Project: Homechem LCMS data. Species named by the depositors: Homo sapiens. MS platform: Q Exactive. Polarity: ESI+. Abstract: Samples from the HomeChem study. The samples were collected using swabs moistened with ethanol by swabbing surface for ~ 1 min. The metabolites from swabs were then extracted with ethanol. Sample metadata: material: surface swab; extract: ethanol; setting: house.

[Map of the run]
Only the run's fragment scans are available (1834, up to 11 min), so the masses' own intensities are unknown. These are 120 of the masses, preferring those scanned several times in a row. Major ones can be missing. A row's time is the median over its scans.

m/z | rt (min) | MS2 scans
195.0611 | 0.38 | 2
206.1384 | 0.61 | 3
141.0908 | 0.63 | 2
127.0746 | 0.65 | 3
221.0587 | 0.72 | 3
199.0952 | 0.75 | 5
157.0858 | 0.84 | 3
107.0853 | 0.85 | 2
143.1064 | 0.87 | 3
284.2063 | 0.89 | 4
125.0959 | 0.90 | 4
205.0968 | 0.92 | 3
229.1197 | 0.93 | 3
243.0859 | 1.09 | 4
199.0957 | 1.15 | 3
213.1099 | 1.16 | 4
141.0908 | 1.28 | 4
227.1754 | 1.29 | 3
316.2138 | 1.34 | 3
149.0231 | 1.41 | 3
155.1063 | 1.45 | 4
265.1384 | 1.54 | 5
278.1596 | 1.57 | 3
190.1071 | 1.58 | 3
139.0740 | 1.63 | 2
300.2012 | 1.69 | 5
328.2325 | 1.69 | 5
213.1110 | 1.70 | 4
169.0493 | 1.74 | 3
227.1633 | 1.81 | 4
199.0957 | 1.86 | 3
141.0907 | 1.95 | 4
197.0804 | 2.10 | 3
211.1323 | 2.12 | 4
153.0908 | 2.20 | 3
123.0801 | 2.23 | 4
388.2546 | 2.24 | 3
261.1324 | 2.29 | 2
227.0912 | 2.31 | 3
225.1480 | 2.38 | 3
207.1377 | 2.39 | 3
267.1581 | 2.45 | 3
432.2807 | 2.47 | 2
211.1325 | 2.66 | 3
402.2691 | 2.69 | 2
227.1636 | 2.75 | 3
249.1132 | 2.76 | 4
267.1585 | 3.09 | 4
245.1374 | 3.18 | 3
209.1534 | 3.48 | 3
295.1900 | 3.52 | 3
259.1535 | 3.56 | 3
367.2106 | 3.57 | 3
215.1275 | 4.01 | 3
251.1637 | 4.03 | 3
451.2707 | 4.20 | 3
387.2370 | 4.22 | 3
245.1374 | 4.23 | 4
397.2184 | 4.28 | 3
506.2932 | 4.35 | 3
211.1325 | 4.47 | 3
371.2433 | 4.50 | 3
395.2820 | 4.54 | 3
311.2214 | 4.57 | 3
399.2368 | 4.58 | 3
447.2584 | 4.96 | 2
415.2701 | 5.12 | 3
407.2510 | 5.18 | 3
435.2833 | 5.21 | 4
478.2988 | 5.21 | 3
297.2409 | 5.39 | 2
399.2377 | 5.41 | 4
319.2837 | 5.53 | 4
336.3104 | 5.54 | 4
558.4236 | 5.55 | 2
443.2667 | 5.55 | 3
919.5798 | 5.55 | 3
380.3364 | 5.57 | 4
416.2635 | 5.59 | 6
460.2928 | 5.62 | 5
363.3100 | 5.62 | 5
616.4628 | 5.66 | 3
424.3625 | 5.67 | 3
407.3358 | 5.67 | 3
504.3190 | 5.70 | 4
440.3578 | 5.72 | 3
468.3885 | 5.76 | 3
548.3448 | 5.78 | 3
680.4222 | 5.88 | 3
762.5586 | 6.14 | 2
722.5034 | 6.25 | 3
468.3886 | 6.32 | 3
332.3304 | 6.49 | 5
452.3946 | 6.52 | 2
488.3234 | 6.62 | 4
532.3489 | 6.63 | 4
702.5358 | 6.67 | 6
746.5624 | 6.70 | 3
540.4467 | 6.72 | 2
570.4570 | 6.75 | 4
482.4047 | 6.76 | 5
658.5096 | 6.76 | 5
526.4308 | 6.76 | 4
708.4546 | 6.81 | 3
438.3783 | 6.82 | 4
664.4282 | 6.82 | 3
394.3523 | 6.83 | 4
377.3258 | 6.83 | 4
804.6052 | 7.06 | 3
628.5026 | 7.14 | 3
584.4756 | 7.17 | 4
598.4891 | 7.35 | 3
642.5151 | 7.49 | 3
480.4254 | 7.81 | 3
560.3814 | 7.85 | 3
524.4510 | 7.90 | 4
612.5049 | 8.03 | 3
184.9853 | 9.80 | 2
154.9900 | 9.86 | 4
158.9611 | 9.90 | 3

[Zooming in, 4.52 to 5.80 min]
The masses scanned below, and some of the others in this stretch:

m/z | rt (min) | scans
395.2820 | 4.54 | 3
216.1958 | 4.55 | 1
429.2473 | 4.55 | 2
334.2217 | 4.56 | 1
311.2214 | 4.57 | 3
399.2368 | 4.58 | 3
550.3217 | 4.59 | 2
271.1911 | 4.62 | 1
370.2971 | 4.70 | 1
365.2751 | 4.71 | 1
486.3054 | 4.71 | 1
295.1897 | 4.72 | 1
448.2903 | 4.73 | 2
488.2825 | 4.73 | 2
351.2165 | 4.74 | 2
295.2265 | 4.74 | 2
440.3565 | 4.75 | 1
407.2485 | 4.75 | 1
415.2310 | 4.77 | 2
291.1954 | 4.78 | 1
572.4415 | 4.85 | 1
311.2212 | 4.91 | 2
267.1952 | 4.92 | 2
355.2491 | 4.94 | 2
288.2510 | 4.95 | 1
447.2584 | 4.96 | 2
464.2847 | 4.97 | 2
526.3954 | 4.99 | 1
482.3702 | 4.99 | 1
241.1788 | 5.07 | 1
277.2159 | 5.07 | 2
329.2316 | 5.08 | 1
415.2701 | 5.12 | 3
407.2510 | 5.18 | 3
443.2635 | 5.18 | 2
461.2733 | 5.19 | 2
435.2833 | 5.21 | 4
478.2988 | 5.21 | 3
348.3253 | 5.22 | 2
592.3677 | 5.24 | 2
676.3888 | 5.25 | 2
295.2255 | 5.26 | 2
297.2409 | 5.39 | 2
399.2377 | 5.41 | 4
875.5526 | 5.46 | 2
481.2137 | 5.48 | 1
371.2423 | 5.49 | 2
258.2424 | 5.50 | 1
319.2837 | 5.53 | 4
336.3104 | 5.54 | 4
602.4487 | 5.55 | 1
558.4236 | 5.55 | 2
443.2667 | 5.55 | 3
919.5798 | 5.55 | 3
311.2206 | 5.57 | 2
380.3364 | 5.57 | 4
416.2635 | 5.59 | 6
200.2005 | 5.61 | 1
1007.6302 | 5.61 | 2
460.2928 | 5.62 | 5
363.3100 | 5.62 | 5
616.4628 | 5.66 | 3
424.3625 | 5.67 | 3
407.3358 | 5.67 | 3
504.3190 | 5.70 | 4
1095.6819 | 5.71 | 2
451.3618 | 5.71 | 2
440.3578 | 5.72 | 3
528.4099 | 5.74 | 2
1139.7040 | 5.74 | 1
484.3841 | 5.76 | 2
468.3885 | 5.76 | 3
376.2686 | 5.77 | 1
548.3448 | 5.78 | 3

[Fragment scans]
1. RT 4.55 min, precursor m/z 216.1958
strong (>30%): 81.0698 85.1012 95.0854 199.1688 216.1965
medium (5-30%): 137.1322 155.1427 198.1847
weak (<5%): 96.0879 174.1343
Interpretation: The ion is C12H26NO2+. Class: Organonitrogen compounds.
Peaks:
m/z 216.1965 precursor
m/z 199.1688 C12H23O2+
m/z 198.1847 C12H24NO+
m/z 155.1427 C10H19O+
m/z 137.1322 C10H17+
m/z 95.0854 C7H11+
m/z 85.1012 C6H13+
m/z 81.0698 C6H9+

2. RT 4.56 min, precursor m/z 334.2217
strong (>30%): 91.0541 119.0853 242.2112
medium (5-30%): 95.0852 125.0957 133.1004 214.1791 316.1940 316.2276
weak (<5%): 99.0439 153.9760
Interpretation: Best ion formula, uncertain: C16H32NO6+. Another ion of the same compound would help confirm this.
Peaks:
m/z 242.2112 C14H28NO2+
m/z 214.1791 C12H24NO2+
m/z 133.1004 C10H13+
m/z 125.0957 C8H13O+
m/z 119.0853 C9H11+
m/z 99.0439 C5H7O2+
m/z 95.0852 C7H11+
m/z 91.0541 C7H7+

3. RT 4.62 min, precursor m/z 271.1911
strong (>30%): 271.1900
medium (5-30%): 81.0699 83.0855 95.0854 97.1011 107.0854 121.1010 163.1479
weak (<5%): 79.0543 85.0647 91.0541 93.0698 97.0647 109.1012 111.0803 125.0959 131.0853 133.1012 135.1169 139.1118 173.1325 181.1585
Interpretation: The ion is C15H27O4+.
Peaks:
m/z 271.1900 precursor
m/z 181.1585 C12H21O+
m/z 173.1325 C13H17+
m/z 163.1479 C12H19+
m/z 139.1118 C9H15O+
m/z 135.1169 C10H15+
m/z 133.1012 C10H13+
m/z 131.0853 C10H11+
m/z 125.0959 C8H13O+
m/z 121.1010 C9H13+
m/z 111.0803 C7H11O+
m/z 109.1012 C8H13+
m/z 107.0854 C8H11+
m/z 97.1011 C7H13+
m/z 97.0647 C6H9O+
m/z 95.0854 C7H11+
m/z 93.0698 C7H9+
m/z 91.0541 C7H7+
m/z 85.0647 C5H9O+
m/z 83.0855 C6H11+
m/z 81.0699 C6H9+
m/z 79.0543 C6H7+

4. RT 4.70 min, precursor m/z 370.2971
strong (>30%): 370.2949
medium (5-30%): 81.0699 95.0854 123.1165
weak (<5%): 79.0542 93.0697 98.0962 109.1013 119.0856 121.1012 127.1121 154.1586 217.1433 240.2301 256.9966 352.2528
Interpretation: By mass alone: 154.1586 C10H20N+, 123.1165 C9H15+, 121.1012 C9H13+, 119.0856 C9H11+, 109.1013 C8H13+, 98.0962 C6H12N+, 95.0854 C7H11+, 93.0697 C7H9+, 81.0699 C6H9+, 79.0542 C6H7+.

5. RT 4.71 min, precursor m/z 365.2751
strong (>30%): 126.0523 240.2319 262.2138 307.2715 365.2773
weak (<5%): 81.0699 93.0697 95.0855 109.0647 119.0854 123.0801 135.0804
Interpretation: Lauramidopropyl betaine, CCCCCCCCCCCC(=O)NCCC[N+](C)(C)CC(=O)[O-] or a close isomer (C19H38N2O3, [M+Na]+). Class: Carboxylic acids and derivatives.
Peaks:
m/z 365.2773 precursor
m/z 307.2715 C17H36N2NaO+
m/z 262.2138 C15H29NNaO+
m/z 240.2319 C15H30NO+
m/z 126.0523 C4H9NNaO2+

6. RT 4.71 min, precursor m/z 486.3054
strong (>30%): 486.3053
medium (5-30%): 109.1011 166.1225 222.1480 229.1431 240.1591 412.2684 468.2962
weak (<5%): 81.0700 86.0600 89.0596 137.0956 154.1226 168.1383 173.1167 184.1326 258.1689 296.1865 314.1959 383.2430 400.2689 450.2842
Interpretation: The ion is C25H44NO8+.
Peaks:
m/z 486.3053 precursor
m/z 468.2962 C25H42NO7+
m/z 450.2842 C25H40NO6+
m/z 412.2684 C22H38NO6+
m/z 400.2689 C21H38NO6+
m/z 383.2430 C21H35O6+
m/z 314.1959 C16H28NO5+
m/z 258.1689 C13H24NO4+
m/z 240.1591 C13H22NO3+
m/z 229.1431 C12H21O4+
m/z 222.1480 C13H20NO2+
m/z 184.1326 C10H18NO2+
m/z 173.1167 C9H17O3+
m/z 168.1383 C10H18NO+
m/z 166.1225 C10H16NO+
m/z 154.1226 C9H16NO+
m/z 137.0956 C9H13O+
m/z 109.1011 C8H13+
m/z 89.0596 C4H9O2+
m/z 86.0600 C4H8NO+
m/z 81.0700 C6H9+

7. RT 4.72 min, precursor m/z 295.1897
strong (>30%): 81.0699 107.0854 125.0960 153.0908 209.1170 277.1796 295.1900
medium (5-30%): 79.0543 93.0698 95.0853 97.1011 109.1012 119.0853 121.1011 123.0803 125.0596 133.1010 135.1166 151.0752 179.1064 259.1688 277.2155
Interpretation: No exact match. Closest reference: FA 18:3;O2 ([M+H-H2O]+ 293.2111), shifted by +1.9793 (+O -CH2). 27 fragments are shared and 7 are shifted. That gives C17H27O4+. The formula is firmer than the structure.
Peaks:
m/z 295.1900 precursor
m/z 277.1796 C17H25O3+
m/z 179.1064 C11H15O2+
m/z 153.0908 C9H13O2+
m/z 151.0752 C9H11O2+
m/z 135.1166 C10H15+
m/z 133.1010 C10H13+
m/z 125.0960 C8H13O+
m/z 125.0596 C7H9O2+
m/z 123.0803 C8H11O+
m/z 121.1011 C9H13+
m/z 119.0853 C9H11+
m/z 109.1012 C8H13+
m/z 107.0854 C8H11+
m/z 97.1011 C7H13+
m/z 95.0853 C7H11+
m/z 93.0698 C7H9+
m/z 81.0699 C6H9+
m/z 79.0543 C6H7+

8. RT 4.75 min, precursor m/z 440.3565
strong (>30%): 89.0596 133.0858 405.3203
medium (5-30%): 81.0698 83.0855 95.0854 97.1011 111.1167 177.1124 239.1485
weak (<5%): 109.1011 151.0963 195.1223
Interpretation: C22H50NO7+; most likely C22H46O7 as [M+NH4]+. No structure assigned.
Peaks:
m/z 405.3203 C22H45O6+
m/z 239.1485 C10H23O6+
m/z 177.1124 C8H17O4+
m/z 133.0858 C6H13O3+
m/z 111.1167 C8H15+
m/z 109.1011 C8H13+
m/z 97.1011 C7H13+
m/z 95.0854 C7H11+
m/z 89.0596 C4H9O2+
m/z 83.0855 C6H11+
m/z 81.0698 C6H9+

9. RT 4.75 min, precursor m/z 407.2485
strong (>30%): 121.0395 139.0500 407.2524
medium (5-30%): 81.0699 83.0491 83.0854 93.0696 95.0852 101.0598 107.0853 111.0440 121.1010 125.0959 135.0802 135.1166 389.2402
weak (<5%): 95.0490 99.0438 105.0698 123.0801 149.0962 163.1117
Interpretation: By mass alone: 139.0500 C6H7N2O2+, 135.1166 C10H15+, 135.0802 C9H11O+, 125.0959 C8H13O+, 121.1010 C9H13+, 111.0440 C6H7O2+, 107.0853 C8H11+, 101.0598 C5H9O2+, 95.0852 C7H11+, 93.0696 C7H9+, 83.0854 C6H11+, 83.0491 C5H7O+, 81.0699 C6H9+.

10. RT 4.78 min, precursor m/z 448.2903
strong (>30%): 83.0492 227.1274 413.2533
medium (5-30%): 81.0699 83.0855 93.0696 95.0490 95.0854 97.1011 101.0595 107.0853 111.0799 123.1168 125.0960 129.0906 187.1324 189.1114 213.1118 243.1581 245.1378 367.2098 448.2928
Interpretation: C22H42NO8+; most likely C22H38O8 as [M+NH4]+. No structure assigned.
Peaks:
m/z 448.2928 precursor
m/z 413.2533 C22H37O7+
m/z 367.2098 C20H31O6+
m/z 245.1378 C12H21O5+
m/z 243.1581 C13H23O4+
m/z 227.1274 C12H19O4+
m/z 213.1118 C11H17O4+
m/z 189.1114 C9H17O4+
m/z 187.1324 C10H19O3+
m/z 129.0906 C7H13O2+
m/z 125.0960 C8H13O+
m/z 123.1168 C9H15+
m/z 111.0799 C7H11O+
m/z 107.0853 C8H11+
m/z 101.0595 C5H9O2+
m/z 97.1011 C7H13+
m/z 95.0854 C7H11+
m/z 95.0490 C6H7O+
m/z 93.0696 C7H9+
m/z 83.0855 C6H11+
m/z 83.0492 C5H7O+
m/z 81.0699 C6H9+

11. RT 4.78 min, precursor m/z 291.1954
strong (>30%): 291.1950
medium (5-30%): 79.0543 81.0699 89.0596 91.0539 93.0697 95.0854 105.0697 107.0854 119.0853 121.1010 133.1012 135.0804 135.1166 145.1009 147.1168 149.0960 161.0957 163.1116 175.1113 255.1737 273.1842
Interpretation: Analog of 6-Oxocativic acid (CC1=CC(=O)C2C(C)(C)CCCC2(C)C1CCC(C)CC(=O)O); mass difference -30.0470, -C2H6. 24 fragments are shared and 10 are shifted. Likely C18H26O3, observed as [M+H]+. The link is tentative.
Peaks:
m/z 291.1950 precursor
m/z 273.1842 C18H25O2+
m/z 255.1737 C18H23O+
m/z 163.1116 C11H15O+
m/z 149.0960 C10H13O+
m/z 147.1168 C11H15+
m/z 145.1009 C11H13+
m/z 135.1166 C10H15+
m/z 135.0804 C9H11O+
m/z 133.1012 C10H13+
m/z 121.1010 C9H13+
m/z 119.0853 C9H11+
m/z 107.0854 C8H11+
m/z 105.0697 C8H9+
m/z 95.0854 C7H11+
m/z 93.0697 C7H9+
m/z 91.0539 C7H7+
m/z 81.0699 C6H9+
m/z 79.0543 C6H7+

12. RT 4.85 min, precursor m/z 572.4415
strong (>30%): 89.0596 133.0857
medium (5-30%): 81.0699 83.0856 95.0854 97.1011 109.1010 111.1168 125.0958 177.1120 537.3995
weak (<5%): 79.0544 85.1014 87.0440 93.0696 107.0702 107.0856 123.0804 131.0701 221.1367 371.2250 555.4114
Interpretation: By mass alone: 133.0857 C6H13O3+, 125.0958 C8H13O+, 111.1168 C8H15+, 109.1010 C8H13+, 97.1011 C7H13+, 95.0854 C7H11+, 89.0596 C4H9O2+, 83.0856 C6H11+, 81.0699 C6H9+. Possible markers: 133.0857 (polyethylene glycol unit), 89.0596 (polyethylene glycol unit).

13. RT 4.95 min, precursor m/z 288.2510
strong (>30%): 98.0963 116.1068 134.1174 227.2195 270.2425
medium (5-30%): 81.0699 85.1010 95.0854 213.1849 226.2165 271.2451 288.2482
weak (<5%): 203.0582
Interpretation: [M+H]+ of C16H33NO3; best candidate, uncertain: N,N-bis(2-hydroxypropyl)decanamide, CCCCCCCCCC(=O)N(CC(C)O)CC(C)O. Class: Fatty Acyls.
Peaks:
m/z 270.2425 C16H32NO2+
m/z 226.2165 C14H28NO+
m/z 213.1849 C13H25O2+
m/z 134.1174 C6H16NO2+
m/z 116.1068 C6H14NO+
m/z 98.0963 C6H12N+
m/z 95.0854 C7H11+
m/z 85.1010 C6H13+
m/z 81.0699 C6H9+
Possible structures for C16H33NO3 [M+H]+ (probability):
0.53 N,N-bis(2-hydroxypropyl)decanamide, CCCCCCCCCC(=O)N(CC(C)O)CC(C)O
0.47 none of these

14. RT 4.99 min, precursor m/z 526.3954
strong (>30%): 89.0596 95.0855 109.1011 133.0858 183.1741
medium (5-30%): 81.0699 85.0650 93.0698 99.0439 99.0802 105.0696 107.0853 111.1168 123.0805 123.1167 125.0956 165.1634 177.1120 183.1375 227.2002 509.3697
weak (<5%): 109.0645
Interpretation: Best ion formula, uncertain: C26H56NO9+. This spectrum alone may not be enough to confirm it.
Peaks:
m/z 509.3697 C26H53O9+
m/z 227.2002 C14H27O2+
m/z 183.1741 C12H23O+
m/z 183.1375 C11H19O2+
m/z 177.1120 C8H17O4+
m/z 165.1634 C12H21+
m/z 133.0858 C6H13O3+
m/z 125.0956 C8H13O+
m/z 123.1167 C9H15+
m/z 123.0805 C8H11O+
m/z 111.1168 C8H15+
m/z 109.1011 C8H13+
m/z 109.0645 C7H9O+
m/z 107.0853 C8H11+
m/z 105.0696 C8H9+
m/z 99.0802 C6H11O+
m/z 99.0439 C5H7O2+
m/z 95.0855 C7H11+
m/z 93.0698 C7H9+
m/z 89.0596 C4H9O2+
m/z 85.0650 C5H9O+
m/z 81.0699 C6H9+
Possible structures for C26H52O9 [M+NH4]+ (probability):
0.35 CCCCCCCCCCCC(=O)OCCOCCOCCOCCOCCOCCOCCO
0.65 none of these

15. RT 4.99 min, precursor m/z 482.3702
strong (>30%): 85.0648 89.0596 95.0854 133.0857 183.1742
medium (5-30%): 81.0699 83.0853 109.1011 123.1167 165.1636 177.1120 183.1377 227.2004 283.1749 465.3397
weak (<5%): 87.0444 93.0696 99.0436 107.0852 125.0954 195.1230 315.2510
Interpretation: C24H52NO8+; most likely C24H48O8 as [M+NH4]+. No structure assigned.
Peaks:
m/z 465.3397 C24H49O8+
m/z 283.1749 C12H27O7+
m/z 227.2004 C14H27O2+
m/z 183.1742 C12H23O+
m/z 183.1377 C11H19O2+
m/z 177.1120 C8H17O4+
m/z 165.1636 C12H21+
m/z 133.0857 C6H13O3+
m/z 125.0954 C8H13O+
m/z 123.1167 C9H15+
m/z 109.1011 C8H13+
m/z 107.0852 C8H11+
m/z 95.0854 C7H11+
m/z 93.0696 C7H9+
m/z 89.0596 C4H9O2+
m/z 87.0444 C4H7O2+
m/z 85.0648 C5H9O+
m/z 83.0853 C6H11+
m/z 81.0699 C6H9+

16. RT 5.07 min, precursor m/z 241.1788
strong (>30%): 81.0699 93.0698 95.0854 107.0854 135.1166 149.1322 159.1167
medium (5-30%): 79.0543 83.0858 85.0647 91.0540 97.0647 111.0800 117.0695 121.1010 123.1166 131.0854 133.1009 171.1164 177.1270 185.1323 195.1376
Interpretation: The ion is C14H25O3+.
Peaks:
m/z 195.1376 C12H19O2+
m/z 177.1270 C12H17O+
m/z 171.1164 C13H15+
m/z 159.1167 C12H15+
m/z 149.1322 C11H17+
m/z 135.1166 C10H15+
m/z 131.0854 C10H11+
m/z 123.1166 C9H15+
m/z 121.1010 C9H13+
m/z 117.0695 C9H9+
m/z 111.0800 C7H11O+
m/z 107.0854 C8H11+
m/z 97.0647 C6H9O+
m/z 95.0854 C7H11+
m/z 93.0698 C7H9+
m/z 91.0540 C7H7+
m/z 85.0647 C5H9O+
m/z 83.0858 C6H11+
m/z 81.0699 C6H9+
m/z 79.0543 C6H7+

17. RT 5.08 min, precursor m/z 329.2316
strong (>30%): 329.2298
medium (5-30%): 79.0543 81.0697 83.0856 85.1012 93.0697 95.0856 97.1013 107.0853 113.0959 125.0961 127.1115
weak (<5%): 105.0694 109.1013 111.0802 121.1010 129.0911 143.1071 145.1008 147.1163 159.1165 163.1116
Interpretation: The ion is C18H33O5+. A better scan would help confirm this.
Peaks:
m/z 329.2298 precursor
m/z 163.1116 C11H15O+
m/z 159.1165 C12H15+
m/z 147.1163 C11H15+
m/z 145.1008 C11H13+
m/z 143.1071 C8H15O2+
m/z 129.0911 C7H13O2+
m/z 127.1115 C8H15O+
m/z 125.0961 C8H13O+
m/z 121.1010 C9H13+
m/z 113.0959 C7H13O+
m/z 111.0802 C7H11O+
m/z 109.1013 C8H13+
m/z 107.0853 C8H11+
m/z 105.0694 C8H9+
m/z 97.1013 C7H13+
m/z 95.0856 C7H11+
m/z 93.0697 C7H9+
m/z 85.1012 C6H13+
m/z 83.0856 C6H11+
m/z 81.0697 C6H9+
m/z 79.0543 C6H7+

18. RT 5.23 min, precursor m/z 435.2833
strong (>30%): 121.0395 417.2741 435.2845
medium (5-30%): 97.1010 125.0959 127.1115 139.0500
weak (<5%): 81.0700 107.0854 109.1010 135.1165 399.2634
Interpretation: Ranked ion formulas (unconfirmed): C24H39N2O5+, score 0.85. Under C24H39N2O5+: fragment formulas: 417.2741 C24H37N2O4+, 139.0500 C6H7N2O2+, 127.1115 C8H15O+, 125.0959 C8H13O+, 121.0395 C6H5N2O+, 109.1010 C8H13+, 97.1010 C7H13+.

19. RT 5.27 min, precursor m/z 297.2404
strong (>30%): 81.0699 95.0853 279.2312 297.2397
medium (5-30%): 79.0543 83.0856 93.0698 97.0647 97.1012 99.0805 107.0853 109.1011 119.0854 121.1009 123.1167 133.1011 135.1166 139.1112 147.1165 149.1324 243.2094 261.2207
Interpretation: C18H32O3, [M+H]+: FA 18:2;O or an isomer (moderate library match).
Peaks:
m/z 297.2397 precursor
m/z 279.2312 C18H31O2+
m/z 261.2207 C18H29O+
m/z 243.2094 C18H27+
m/z 149.1324 C11H17+
m/z 147.1165 C11H15+
m/z 139.1112 C9H15O+
m/z 135.1166 C10H15+
m/z 133.1011 C10H13+
m/z 123.1167 C9H15+
m/z 121.1009 C9H13+
m/z 119.0854 C9H11+
m/z 109.1011 C8H13+
m/z 107.0853 C8H11+
m/z 99.0805 C6H11O+
m/z 97.1012 C7H13+
m/z 95.0853 C7H11+
m/z 93.0698 C7H9+
m/z 83.0856 C6H11+
m/z 81.0699 C6H9+
m/z 79.0543 C6H7+

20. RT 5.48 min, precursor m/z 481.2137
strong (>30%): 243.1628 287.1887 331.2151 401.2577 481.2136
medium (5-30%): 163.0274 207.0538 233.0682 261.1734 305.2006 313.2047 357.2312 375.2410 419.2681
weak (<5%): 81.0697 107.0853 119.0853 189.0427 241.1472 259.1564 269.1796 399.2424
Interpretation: Mass differences fit SO3 to 401.2577. By mass alone: 119.0853 C9H11+, 107.0853 C8H11+, 81.0697 C6H9+.

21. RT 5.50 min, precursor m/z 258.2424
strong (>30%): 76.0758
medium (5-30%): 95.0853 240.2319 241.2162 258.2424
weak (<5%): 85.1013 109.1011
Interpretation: [M+H]+ of Lauric isopropanolamide (C15H31NO2); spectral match. CCCCCCCCCCCC(=O)NCC(C)O The spectrum does not place double bonds or branches. Class: Lipids and lipid-like molecules > Fatty Acyls.
Peaks:
m/z 258.2424 precursor
m/z 241.2162 C15H29O2+
m/z 240.2319 C15H30NO+
m/z 109.1011 C8H13+
m/z 95.0853 C7H11+
m/z 85.1013 C6H13+
m/z 76.0758 C3H10NO+

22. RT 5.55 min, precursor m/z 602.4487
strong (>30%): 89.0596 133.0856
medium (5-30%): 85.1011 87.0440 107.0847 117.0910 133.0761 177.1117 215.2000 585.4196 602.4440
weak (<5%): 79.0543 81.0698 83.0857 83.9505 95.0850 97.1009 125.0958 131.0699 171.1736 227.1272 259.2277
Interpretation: C29H64NO11+; most likely C29H60O11 as [M+NH4]+. No structure assigned.
Peaks:
m/z 602.4440 precursor
m/z 585.4196 C29H61O11+
m/z 215.2000 C13H27O2+
m/z 177.1117 C8H17O4+
m/z 171.1736 C11H23O+
m/z 133.0856 C6H13O3+
m/z 131.0699 C6H11O3+
m/z 125.0958 C8H13O+
m/z 117.0910 C6H13O2+
m/z 107.0847 C8H11+
m/z 97.1009 C7H13+
m/z 95.0850 C7H11+
m/z 89.0596 C4H9O2+
m/z 87.0440 C4H7O2+
m/z 85.1011 C6H13+
m/z 81.0698 C6H9+
m/z 79.0543 C6H7+
Possible structures for C29H60O11 [M+NH4]+ (probability):
0.49 CCCCCCCCCOCCOCCOCCOCCOCCOCCOCCOCCOCCOCCO
0.51 none of these

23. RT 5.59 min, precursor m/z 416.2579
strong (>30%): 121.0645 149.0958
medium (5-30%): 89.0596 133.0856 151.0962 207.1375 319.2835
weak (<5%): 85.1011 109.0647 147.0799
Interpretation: By mass alone: 151.0962 C6H15O4+, 149.0958 C10H13O+, 133.0856 C6H13O3+, 121.0645 C8H9O+, 89.0596 C4H9O2+. Possible markers: 89.0596 (polyethylene glycol unit).

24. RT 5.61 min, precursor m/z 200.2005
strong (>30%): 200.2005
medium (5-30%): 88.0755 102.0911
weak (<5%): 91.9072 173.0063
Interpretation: C12H26NO+; most likely C12H25NO as [M+H]+. No structure assigned.
Peaks:
m/z 200.2005 precursor
m/z 102.0911 C5H12NO+
m/z 88.0755 C4H10NO+
Possible structures for C12H25NO [M+H]+ (probability):
0.41 Dodecanamide, CCCCCCCCCCCC(N)=O
0.59 none of these

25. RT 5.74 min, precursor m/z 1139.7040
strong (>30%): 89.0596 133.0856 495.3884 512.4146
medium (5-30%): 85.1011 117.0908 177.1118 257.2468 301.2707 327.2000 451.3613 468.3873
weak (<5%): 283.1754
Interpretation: By mass alone: 133.0856 C6H13O3+, 117.0908 C6H13O2+, 89.0596 C4H9O2+, 85.1011 C6H13+. Possible markers: 133.0856 (polyethylene glycol unit), 89.0596 (polyethylene glycol unit).

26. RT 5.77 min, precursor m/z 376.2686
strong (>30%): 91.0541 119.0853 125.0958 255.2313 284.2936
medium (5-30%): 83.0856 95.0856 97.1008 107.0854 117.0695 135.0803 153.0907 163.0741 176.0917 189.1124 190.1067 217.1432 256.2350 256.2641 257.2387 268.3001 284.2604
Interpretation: Best ion formula, uncertain: C19H38NO6+.
Peaks:
m/z 256.2641 C16H34NO+
m/z 255.2313 C16H31O2+
m/z 217.1432 C11H21O4+
m/z 190.1067 C8H16NO4+
m/z 189.1124 C9H17O4+
m/z 176.0917 C7H14NO4+
m/z 153.0907 C9H13O2+
m/z 135.0803 C9H11O+
m/z 125.0958 C8H13O+
m/z 119.0853 C9H11+
m/z 117.0695 C9H9+
m/z 107.0854 C8H11+
m/z 97.1008 C7H13+
m/z 95.0856 C7H11+
m/z 91.0541 C7H7+
m/z 83.0856 C6H11+

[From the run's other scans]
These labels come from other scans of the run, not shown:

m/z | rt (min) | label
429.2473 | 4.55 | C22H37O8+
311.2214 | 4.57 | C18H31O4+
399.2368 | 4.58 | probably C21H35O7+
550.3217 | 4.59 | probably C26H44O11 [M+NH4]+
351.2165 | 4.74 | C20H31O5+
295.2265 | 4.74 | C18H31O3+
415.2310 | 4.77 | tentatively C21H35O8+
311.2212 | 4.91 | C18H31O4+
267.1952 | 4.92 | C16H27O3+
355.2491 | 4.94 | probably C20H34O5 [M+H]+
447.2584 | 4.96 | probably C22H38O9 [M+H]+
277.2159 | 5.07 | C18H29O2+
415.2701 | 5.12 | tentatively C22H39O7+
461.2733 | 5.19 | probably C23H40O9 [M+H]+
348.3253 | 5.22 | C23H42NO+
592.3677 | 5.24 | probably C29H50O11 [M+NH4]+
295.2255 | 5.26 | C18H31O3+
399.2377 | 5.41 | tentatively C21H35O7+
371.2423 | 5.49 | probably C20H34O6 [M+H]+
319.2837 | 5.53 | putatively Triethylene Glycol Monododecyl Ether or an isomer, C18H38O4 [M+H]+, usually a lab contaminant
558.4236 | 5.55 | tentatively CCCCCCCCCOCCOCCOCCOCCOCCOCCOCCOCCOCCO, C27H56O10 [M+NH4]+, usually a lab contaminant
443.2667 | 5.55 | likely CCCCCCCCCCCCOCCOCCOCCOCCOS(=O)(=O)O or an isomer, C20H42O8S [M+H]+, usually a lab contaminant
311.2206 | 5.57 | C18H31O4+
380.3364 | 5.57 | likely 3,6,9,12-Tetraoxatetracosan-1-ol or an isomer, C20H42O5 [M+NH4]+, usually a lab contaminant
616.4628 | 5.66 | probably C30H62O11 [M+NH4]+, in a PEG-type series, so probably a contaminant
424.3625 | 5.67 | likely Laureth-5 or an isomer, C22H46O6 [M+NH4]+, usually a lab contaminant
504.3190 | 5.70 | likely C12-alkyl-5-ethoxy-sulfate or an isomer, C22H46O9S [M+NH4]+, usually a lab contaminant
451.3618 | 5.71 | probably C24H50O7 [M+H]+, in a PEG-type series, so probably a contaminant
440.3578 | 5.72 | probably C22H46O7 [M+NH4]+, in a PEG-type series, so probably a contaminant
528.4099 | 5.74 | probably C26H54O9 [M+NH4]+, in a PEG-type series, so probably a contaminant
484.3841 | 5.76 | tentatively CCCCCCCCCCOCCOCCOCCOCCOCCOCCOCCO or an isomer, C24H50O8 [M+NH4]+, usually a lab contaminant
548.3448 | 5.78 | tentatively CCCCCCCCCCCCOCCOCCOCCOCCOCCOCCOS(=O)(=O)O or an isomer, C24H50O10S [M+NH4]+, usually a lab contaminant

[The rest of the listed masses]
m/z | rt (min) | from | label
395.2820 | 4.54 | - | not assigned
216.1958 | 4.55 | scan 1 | C12H26NO2+
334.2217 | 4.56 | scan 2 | tentatively C16H32NO6+
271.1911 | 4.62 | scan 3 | C15H27O4+
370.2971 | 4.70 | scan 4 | not assigned
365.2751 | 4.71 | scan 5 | Lauramidopropyl betaine or an isomer, C19H38N2O3 [M+Na]+, usually a lab contaminant
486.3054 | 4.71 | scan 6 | C25H44NO8+
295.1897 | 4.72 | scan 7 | C17H27O4+
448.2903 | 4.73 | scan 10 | probably C22H38O8 [M+NH4]+
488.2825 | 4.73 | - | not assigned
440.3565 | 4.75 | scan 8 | probably C22H46O7 [M+NH4]+
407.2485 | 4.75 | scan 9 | not assigned
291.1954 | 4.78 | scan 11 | probably C18H26O3 [M+H]+
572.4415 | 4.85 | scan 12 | not assigned
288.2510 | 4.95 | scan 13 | tentatively N,N-bis(2-hydroxypropyl)decanamide, C16H33NO3 [M+H]+, usually a lab contaminant
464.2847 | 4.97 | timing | probably [M+NH4]+ of the molecule that gives 447.2584 (C22H38O9)
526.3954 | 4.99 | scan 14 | tentatively C26H56NO9+
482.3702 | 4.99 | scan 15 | probably C24H48O8 [M+NH4]+
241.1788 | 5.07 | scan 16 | C14H25O3+
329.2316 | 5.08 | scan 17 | probably C18H33O5+
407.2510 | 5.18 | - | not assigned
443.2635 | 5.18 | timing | probably [M+H-H2O]+ of the molecule that gives 461.2733 (C23H40O9)
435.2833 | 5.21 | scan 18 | not assigned
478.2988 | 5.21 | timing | probably [M+NH4]+ of the molecule that gives 461.2733 (C23H40O9)
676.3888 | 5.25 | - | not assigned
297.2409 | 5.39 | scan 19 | tentatively FA 18:2;O or an isomer, C18H32O3 [M+H]+
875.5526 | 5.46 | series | probably a PEG-type polymer or detergent, in a series with steps of C2H4O
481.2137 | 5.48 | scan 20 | not assigned
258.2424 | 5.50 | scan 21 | putatively Lauric isopropanolamide or an isomer, C15H31NO2 [M+H]+
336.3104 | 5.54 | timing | probably [M+NH4]+ of the molecule that gives 319.2837 (putatively Triethylene Glycol Monododecyl Ether or an isomer), usually a lab contaminant
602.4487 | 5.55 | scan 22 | probably C29H60O11 [M+NH4]+
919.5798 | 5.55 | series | probably a PEG-type polymer or detergent, in a series with steps of C2H4O
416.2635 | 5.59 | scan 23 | not assigned
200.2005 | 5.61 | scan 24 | probably C12H25NO [M+H]+
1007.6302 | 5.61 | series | probably a PEG-type polymer or detergent, in a series with steps of C2H4O
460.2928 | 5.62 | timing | probably [M+NH4]+ of the molecule that gives 443.2667 (likely CCCCCCCCCCCCOCCOCCOCCOCCOS(=O)(=O)O or an isomer), usually a lab contaminant
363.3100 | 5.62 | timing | probably [M+H]+ of the molecule that gives 380.3364 (likely 3,6,9,12-Tetraoxatetracosan-1-ol or an isomer), usually a lab contaminant
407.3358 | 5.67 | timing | probably [M+H]+ of the molecule that gives 424.3625 (likely Laureth-5 or an isomer), usually a lab contaminant
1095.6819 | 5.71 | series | probably a PEG-type polymer or detergent, in a series with steps of C2H4O
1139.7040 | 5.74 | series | probably a PEG-type polymer or detergent, in a series with steps of C2H4O
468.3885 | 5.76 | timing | probably [M+NH4]+ of the molecule that gives 451.3618 (C24H50O7), in a PEG-type series, so probably a contaminant
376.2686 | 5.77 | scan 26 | tentatively C19H38NO6+

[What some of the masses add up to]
- At 4.96 min, 2 masses probably come from one molecule, C22H38O9: 447.2584 [M+H]+ and 464.2847 [M+NH4]+.
- At 5.19 min, 3 masses probably come from one molecule, C23H40O9: 461.2733 [M+H]+, 478.2988 [M+NH4]+ and 443.2635 [M+H-H2O]+.
- At 5.53 min, 2 masses probably come from one molecule, putatively Triethylene Glycol Monododecyl Ether or an isomer (C18H38O4), usually a lab contaminant: 319.2837 [M+H]+ and 336.3104 [M+NH4]+.
- At 5.55 min, 2 masses probably come from one molecule, likely CCCCCCCCCCCCOCCOCCOCCOCCOS(=O)(=O)O or an isomer (C20H42O8S), usually a lab contaminant: 443.2667 [M+H]+ and 460.2928 [M+NH4]+.
- At 5.57 min, 2 masses probably come from one molecule, likely 3,6,9,12-Tetraoxatetracosan-1-ol or an isomer (C20H42O5), usually a lab contaminant: 380.3364 [M+NH4]+ and 363.3100 [M+H]+.
- At 5.67 min, 2 masses probably come from one molecule, likely Laureth-5 or an isomer (C22H46O6), usually a lab contaminant: 424.3625 [M+NH4]+ and 407.3358 [M+H]+.
- At 5.71 min, 2 masses probably come from one molecule, C24H50O7, in a PEG-type series, so probably a contaminant: 451.3618 [M+H]+ and 468.3885 [M+NH4]+.